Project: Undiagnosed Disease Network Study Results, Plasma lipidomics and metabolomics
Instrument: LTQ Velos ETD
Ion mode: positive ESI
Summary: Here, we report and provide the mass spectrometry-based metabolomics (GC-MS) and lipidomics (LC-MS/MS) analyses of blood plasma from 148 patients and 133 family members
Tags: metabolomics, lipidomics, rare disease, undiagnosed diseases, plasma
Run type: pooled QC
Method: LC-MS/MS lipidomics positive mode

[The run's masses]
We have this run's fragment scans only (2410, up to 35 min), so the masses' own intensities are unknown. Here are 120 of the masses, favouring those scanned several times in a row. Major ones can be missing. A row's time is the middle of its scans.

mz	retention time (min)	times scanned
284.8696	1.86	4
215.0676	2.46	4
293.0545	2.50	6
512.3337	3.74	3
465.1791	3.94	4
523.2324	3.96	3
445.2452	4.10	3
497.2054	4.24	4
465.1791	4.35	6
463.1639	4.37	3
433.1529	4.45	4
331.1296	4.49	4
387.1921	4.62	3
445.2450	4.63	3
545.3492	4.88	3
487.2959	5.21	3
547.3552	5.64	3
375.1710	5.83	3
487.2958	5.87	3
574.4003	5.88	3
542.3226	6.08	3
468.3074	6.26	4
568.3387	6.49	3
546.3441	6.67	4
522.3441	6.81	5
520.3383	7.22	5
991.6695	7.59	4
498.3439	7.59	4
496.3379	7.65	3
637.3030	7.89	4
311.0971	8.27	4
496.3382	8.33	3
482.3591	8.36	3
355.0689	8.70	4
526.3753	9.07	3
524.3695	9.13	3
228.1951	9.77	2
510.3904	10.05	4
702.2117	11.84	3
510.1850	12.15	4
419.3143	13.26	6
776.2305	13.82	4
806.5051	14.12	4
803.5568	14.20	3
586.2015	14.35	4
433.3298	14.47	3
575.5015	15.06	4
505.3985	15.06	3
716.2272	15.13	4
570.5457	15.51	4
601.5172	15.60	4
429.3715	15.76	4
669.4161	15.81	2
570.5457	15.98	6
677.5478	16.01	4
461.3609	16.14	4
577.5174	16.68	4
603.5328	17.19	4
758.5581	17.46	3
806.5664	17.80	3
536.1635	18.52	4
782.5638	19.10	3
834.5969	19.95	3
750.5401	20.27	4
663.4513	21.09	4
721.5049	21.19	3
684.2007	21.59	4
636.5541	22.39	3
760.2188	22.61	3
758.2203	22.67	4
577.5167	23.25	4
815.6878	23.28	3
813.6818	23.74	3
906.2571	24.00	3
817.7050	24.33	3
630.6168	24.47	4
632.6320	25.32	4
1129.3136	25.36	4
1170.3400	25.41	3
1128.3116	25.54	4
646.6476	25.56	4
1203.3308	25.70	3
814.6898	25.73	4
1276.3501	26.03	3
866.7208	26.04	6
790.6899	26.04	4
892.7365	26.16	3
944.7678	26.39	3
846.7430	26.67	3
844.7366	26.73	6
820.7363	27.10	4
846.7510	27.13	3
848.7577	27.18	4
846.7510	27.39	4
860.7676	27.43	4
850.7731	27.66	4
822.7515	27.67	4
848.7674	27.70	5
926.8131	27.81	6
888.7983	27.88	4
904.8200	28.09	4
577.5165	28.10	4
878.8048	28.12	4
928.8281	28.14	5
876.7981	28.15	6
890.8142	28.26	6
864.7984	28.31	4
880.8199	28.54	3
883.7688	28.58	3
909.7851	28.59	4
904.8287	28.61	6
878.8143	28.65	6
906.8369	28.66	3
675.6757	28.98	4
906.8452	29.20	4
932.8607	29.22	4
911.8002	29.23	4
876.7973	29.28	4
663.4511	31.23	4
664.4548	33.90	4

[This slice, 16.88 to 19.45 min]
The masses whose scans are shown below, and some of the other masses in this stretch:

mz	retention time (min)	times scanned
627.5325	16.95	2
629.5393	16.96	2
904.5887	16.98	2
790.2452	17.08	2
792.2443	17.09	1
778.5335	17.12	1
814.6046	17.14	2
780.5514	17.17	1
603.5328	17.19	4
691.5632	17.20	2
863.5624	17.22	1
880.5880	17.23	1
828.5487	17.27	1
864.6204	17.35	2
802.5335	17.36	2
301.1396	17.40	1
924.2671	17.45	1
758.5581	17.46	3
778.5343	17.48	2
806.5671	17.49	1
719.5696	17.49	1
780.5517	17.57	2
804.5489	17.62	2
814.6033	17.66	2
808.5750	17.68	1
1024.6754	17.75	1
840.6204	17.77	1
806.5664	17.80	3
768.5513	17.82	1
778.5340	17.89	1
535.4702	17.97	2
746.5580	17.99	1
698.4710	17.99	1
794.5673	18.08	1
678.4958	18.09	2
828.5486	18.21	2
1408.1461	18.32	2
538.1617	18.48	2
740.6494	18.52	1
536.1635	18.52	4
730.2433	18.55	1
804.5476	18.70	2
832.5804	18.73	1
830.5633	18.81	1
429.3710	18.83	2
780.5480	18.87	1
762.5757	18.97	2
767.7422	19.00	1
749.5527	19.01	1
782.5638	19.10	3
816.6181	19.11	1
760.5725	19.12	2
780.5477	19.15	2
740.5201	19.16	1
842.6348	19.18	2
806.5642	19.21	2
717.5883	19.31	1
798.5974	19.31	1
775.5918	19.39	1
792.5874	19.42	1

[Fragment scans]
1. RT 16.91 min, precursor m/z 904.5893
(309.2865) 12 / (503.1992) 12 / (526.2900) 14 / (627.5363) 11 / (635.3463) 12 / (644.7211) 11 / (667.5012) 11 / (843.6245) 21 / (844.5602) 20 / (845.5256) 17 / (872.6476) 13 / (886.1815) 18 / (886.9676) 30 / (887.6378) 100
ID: Tentative composition C47H87NO13P+. Some main peaks are unassigned, so the spectrum may be mixed.

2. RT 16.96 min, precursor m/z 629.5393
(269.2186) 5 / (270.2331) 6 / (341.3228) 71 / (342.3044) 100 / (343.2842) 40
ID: Tentative composition C41H71O4+. What was isolated is the M+2 isotope of that ion.

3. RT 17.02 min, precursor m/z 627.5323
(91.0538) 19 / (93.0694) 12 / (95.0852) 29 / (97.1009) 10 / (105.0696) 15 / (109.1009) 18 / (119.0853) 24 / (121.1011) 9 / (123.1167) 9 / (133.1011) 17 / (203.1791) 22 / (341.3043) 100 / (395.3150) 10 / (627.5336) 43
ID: Tentative composition C41H71O4+.
Peaks:
  91.0538 C7H7+
  93.0694 C7H9+
  95.0852 C7H11+
  97.1009 C7H13+
  105.0696 C8H9+
  109.1009 C8H13+
  119.0853 C9H11+
  121.1011 C9H13+
  123.1167 C9H15+
  133.1011 C10H13+
  203.1791 C15H23+
  341.3043 C21H41O3+
  395.3150 C24H43O4+
  627.5336 C41H71O4+ (precursor)

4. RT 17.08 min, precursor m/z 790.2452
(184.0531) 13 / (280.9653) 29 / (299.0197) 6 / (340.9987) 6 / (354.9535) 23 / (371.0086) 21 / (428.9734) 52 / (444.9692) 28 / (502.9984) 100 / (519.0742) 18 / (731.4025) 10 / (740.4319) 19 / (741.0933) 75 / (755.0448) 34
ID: Likely siloxane background ion. A better scan would help confirm this. (p = 0.93)

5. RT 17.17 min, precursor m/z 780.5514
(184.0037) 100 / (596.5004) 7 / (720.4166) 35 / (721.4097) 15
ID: The ion is C44H79NO8P+. A better scan would help confirm this.

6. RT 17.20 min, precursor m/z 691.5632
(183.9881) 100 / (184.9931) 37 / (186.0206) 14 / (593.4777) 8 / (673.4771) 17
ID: Likely inorganic or metal-containing ion. A better scan would help confirm this. (p = 0.69)

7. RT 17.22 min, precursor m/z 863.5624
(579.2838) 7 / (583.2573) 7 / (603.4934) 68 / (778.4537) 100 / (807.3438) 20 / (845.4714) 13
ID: Tentative composition C45H84O13P+. A better scan would help confirm this. Some main peaks are unassigned, so the spectrum may be mixed.

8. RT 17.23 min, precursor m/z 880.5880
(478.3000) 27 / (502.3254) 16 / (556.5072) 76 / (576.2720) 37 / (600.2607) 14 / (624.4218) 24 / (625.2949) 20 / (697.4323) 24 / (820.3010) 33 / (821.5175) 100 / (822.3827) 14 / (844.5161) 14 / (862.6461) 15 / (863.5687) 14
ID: Tentative composition C45H87NO13P+. A better scan would help confirm this. (p = 0.69).
Peaks:
  478.3000 C23H44NO9+
  556.5072 C37H66NO2+
  624.4218 C31H63NO9P+
  821.5175 C42H78O13P+ (C3H9N lost)

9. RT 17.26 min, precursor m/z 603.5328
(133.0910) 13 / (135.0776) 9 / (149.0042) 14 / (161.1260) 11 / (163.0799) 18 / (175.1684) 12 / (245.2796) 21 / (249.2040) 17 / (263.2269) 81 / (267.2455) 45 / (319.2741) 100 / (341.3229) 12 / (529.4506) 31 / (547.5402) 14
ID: Tentative composition C39H71O4+. A better scan would help confirm this. Some main peaks are unassigned, so the spectrum may be mixed.

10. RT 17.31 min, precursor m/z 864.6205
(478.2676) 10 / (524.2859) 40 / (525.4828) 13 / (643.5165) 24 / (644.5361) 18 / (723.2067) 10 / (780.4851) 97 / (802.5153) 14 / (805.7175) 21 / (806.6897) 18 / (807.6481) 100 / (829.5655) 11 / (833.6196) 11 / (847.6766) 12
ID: Tentative composition C46H90NO11S+. A better scan would help confirm this.

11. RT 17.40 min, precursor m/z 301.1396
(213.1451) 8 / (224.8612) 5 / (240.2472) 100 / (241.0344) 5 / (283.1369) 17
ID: The ion is C16H22NaO4+. This ion alone may not settle the call.

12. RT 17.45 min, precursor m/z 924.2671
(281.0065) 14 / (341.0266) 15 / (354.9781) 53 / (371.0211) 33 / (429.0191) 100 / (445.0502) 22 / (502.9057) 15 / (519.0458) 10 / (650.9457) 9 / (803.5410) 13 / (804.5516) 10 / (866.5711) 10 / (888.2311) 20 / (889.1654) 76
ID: Likely siloxane background ion. A better scan would help confirm this. (p = 0.93)

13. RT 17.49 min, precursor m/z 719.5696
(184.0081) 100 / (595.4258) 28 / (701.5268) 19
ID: Tentative composition C39H80N2O7P+. A better scan would help confirm this.

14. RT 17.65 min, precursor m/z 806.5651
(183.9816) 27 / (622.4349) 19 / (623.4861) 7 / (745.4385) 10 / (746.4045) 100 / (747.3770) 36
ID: Tentative composition C46H81NO8P+. A better scan would help confirm this. Some main peaks are unassigned, so the spectrum may be mixed.

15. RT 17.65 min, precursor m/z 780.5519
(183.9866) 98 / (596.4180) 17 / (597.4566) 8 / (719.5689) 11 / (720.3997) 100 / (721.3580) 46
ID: Tentative composition C44H79NO8P+. Some main peaks are unassigned, so the spectrum may be mixed.

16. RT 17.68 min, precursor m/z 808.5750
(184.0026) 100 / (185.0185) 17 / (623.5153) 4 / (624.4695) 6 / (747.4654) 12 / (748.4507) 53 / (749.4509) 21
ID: Tentative composition C46H81NO8P+. What was isolated is the M+2 isotope of that ion.

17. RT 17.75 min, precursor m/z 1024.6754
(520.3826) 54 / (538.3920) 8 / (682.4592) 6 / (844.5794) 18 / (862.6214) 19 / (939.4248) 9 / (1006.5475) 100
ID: Tentative composition C52H98NO18+. A better scan would help confirm this. Some main peaks are unassigned, so the spectrum may be mixed.

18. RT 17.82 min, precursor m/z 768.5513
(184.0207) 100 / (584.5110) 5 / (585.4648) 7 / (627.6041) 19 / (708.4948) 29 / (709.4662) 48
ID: Tentative composition C43H79NO8P+. A better scan would help confirm this.

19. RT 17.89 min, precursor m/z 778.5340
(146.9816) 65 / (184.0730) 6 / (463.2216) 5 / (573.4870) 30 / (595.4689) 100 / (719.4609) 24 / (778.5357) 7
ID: Tentative composition C42H78NNaO8P+. (p = 0.51). Likely class: Glycerophospholipids.
Peaks:
  146.9816 C2H5NaO4P+
  463.2216 C23H37NaO6P+
  573.4870 C37H65O4+
  719.4609 C39H69NaO8P+ (C3H9N lost)
  778.5357 C42H78NNaO8P+ (precursor)

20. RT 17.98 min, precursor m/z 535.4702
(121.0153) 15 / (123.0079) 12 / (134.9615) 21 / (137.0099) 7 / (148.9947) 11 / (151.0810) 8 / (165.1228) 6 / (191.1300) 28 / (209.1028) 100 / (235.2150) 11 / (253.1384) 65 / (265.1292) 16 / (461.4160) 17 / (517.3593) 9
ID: The ion is C34H63O4+. A better scan would help confirm this. Some main peaks are unassigned, so the spectrum may be mixed.

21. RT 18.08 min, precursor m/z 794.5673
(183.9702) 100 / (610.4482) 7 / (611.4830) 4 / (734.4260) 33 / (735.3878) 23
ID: Tentative composition C45H81NO8P+. A better scan would help confirm this. Some main peaks are unassigned, so the spectrum may be mixed.

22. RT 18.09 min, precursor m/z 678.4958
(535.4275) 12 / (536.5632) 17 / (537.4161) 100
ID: Tentative composition C36H71NO8P+. What was isolated is the M+2 isotope of that ion. (p = 0.70)

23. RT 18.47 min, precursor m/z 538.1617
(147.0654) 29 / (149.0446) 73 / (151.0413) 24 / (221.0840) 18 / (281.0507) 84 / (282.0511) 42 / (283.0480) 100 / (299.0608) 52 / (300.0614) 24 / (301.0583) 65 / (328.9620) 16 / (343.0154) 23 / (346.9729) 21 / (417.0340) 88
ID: By mass alone: 149.0446 C5H9O5+, 147.0654 C6H11O4+. No confident formula. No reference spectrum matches.

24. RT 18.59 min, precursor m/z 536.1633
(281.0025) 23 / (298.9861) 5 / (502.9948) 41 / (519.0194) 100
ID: Likely siloxane background ion. A better scan would help confirm this. (p = 0.93)

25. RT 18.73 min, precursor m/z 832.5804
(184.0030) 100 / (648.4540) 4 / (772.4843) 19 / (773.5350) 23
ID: Tentative composition C48H83NO8P+. A better scan would help confirm this. (p = 0.58).
Peaks:
  773.5350 C45H76NO7P+•

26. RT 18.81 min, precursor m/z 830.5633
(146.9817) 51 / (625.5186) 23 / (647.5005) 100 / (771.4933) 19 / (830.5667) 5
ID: C46H82NNaO8P+; most likely C46H82NO8P as [M+Na]+. No structure assigned. (p = 0.78).
Peaks:
  146.9817 C2H5NaO4P+
  625.5186 C41H69O4+
  771.4933 C43H73NaO8P+ (C3H9N lost)
  830.5667 C46H82NNaO8P+ (precursor)

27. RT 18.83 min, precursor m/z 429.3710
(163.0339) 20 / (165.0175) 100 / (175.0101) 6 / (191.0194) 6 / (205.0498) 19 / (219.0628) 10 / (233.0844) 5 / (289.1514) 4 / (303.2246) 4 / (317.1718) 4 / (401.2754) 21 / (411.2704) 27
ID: The ion is C29H49O2+. A better scan would help confirm this. Some main peaks are unassigned, so the spectrum may be mixed.

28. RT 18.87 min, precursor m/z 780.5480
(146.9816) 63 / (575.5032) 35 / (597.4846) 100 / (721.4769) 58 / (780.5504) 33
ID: C42H80NNaO8P+; most likely C42H80NO8P as [M+Na]+. No structure assigned. (p = 0.83). Likely class: Glycerophospholipids.
Peaks:
  146.9816 C2H5NaO4P+
  575.5032 C37H67O4+
  721.4769 C39H71NaO8P+ (C3H9N lost)
  780.5504 C42H80NNaO8P+ (precursor)

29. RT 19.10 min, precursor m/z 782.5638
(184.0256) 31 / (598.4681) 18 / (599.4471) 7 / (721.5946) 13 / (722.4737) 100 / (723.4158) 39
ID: Tentative composition C44H81NO8P+. A better scan would help confirm this. Some main peaks are unassigned, so the spectrum may be mixed.

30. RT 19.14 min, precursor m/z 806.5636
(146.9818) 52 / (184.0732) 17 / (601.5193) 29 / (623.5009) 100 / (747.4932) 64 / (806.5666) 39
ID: Probably PC 36:3, C44H82NO8P, as [M+Na]+. (p = 0.84).
Peaks:
  146.9818 C2H5NaO4P+
  601.5193 C39H69O4+
  747.4932 C41H73NaO8P+ (C3H9N lost)
  806.5666 C44H82NNaO8P+ (precursor)

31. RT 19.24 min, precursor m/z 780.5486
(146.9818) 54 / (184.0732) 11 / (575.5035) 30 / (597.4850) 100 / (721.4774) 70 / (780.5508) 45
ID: C42H80NNaO8P+; most likely C42H80NO8P as [M+Na]+. No structure assigned. (p = 0.83). Likely class: Glycerophospholipids.
Peaks:
  146.9818 C2H5NaO4P+
  575.5035 C37H67O4+
  721.4774 C39H71NaO8P+ (C3H9N lost)
  780.5508 C42H80NNaO8P+ (precursor)

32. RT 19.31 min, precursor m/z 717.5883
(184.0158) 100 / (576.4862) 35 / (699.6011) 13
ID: Probably SM 35:1;O2, C40H81N2O6P, as [M+H]+. A better scan would help confirm this. (p = 0.78).
Peaks:
  184.0158 C7H7NO3P+

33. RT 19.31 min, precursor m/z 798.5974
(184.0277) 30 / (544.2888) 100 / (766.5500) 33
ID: Tentative composition C45H85NO8P+. A better scan would help confirm this. Some main peaks are unassigned, so the spectrum may be mixed.

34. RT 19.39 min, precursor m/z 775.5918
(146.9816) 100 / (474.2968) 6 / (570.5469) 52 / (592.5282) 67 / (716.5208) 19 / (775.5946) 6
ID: Tentative composition C42H84N2O8P+. A better scan would help confirm this. (p = 0.75).
Peaks:
  474.2968 C24H45NO6P+
  570.5469 C38H70N2O+•
  592.5282 C37H70NO4+
  716.5208 C39H75NO8P+ (C3H9N lost)
  775.5946 C42H84N2O8P+ (precursor)

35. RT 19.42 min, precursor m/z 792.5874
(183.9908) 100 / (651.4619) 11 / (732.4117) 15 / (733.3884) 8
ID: Tentatively the lipid PC 38:4 (C46H84NO8P, [M+H-H2O]+). A better scan would help confirm this. (p = 0.67).
Peaks:
  183.9908 C7H5O4P+•
  651.4619 C37H66NO6P+•

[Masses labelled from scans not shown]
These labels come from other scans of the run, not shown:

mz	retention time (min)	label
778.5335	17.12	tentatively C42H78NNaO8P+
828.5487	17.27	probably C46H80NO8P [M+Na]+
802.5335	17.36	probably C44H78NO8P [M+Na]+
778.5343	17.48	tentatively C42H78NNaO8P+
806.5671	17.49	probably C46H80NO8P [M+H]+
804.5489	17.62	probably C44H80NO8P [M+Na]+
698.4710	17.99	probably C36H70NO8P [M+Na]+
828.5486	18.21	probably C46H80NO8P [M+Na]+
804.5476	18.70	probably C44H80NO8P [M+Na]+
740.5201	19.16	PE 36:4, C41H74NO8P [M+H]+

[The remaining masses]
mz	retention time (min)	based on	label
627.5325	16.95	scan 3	tentatively C41H71O4+
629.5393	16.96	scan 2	perhaps an isotope peak of C41H71O4+
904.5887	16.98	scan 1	tentatively C47H87NO13P+ (the spectrum may be mixed)
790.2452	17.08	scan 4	probably a siloxane background ion
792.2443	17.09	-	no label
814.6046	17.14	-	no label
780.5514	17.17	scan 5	probably C44H79NO8P+
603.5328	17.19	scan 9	tentatively C39H71O4+ (the spectrum may be mixed)
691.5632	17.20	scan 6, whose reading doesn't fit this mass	no label
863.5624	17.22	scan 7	tentatively C45H84O13P+ (the spectrum may be mixed)
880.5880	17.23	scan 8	tentatively C45H87NO13P+
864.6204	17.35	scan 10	tentatively C46H90NO11S+
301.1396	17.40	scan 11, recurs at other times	probably C16H22NaO4+ (perhaps background, or a peak's tail)
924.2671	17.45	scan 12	probably a siloxane background ion
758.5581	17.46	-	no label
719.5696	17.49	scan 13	tentatively C39H80N2O7P+
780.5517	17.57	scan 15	tentatively C44H79NO8P+ (the spectrum may be mixed)
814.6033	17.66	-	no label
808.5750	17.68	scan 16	perhaps an isotope peak of C46H81NO8P+
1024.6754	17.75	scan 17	tentatively C52H98NO18+ (the spectrum may be mixed)
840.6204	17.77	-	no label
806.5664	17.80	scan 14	tentatively C46H81NO8P+ (the spectrum may be mixed)
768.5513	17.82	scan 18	tentatively C43H79NO8P+
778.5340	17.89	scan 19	tentatively C42H78NNaO8P+
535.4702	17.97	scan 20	probably C34H63O4+ (the spectrum may be mixed)
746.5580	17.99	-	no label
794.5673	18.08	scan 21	tentatively C45H81NO8P+ (the spectrum may be mixed)
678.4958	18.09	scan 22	perhaps an isotope peak of C36H71NO8P+
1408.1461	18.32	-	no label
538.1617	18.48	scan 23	no label
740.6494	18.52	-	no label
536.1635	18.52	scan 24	probably a siloxane background ion
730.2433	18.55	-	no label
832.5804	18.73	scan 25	tentatively C48H83NO8P+
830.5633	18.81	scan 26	probably C46H82NO8P [M+Na]+
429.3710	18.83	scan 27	probably C29H49O2+ (the spectrum may be mixed)
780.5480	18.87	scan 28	probably C42H80NO8P [M+Na]+
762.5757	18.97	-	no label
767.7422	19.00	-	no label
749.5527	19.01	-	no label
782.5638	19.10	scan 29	tentatively C44H81NO8P+ (the spectrum may be mixed)
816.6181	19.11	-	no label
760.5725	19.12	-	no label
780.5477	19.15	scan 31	probably C42H80NO8P [M+Na]+
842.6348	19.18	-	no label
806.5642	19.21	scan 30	likely PC 36:3, C44H82NO8P [M+Na]+
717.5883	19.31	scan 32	likely SM 35:1;O2, C40H81N2O6P [M+H]+
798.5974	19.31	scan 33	tentatively C45H85NO8P+ (the spectrum may be mixed)
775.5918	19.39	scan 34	tentatively C42H84N2O8P+
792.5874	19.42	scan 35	tentatively PC 38:4, C46H84NO8P [M+H-H2O]+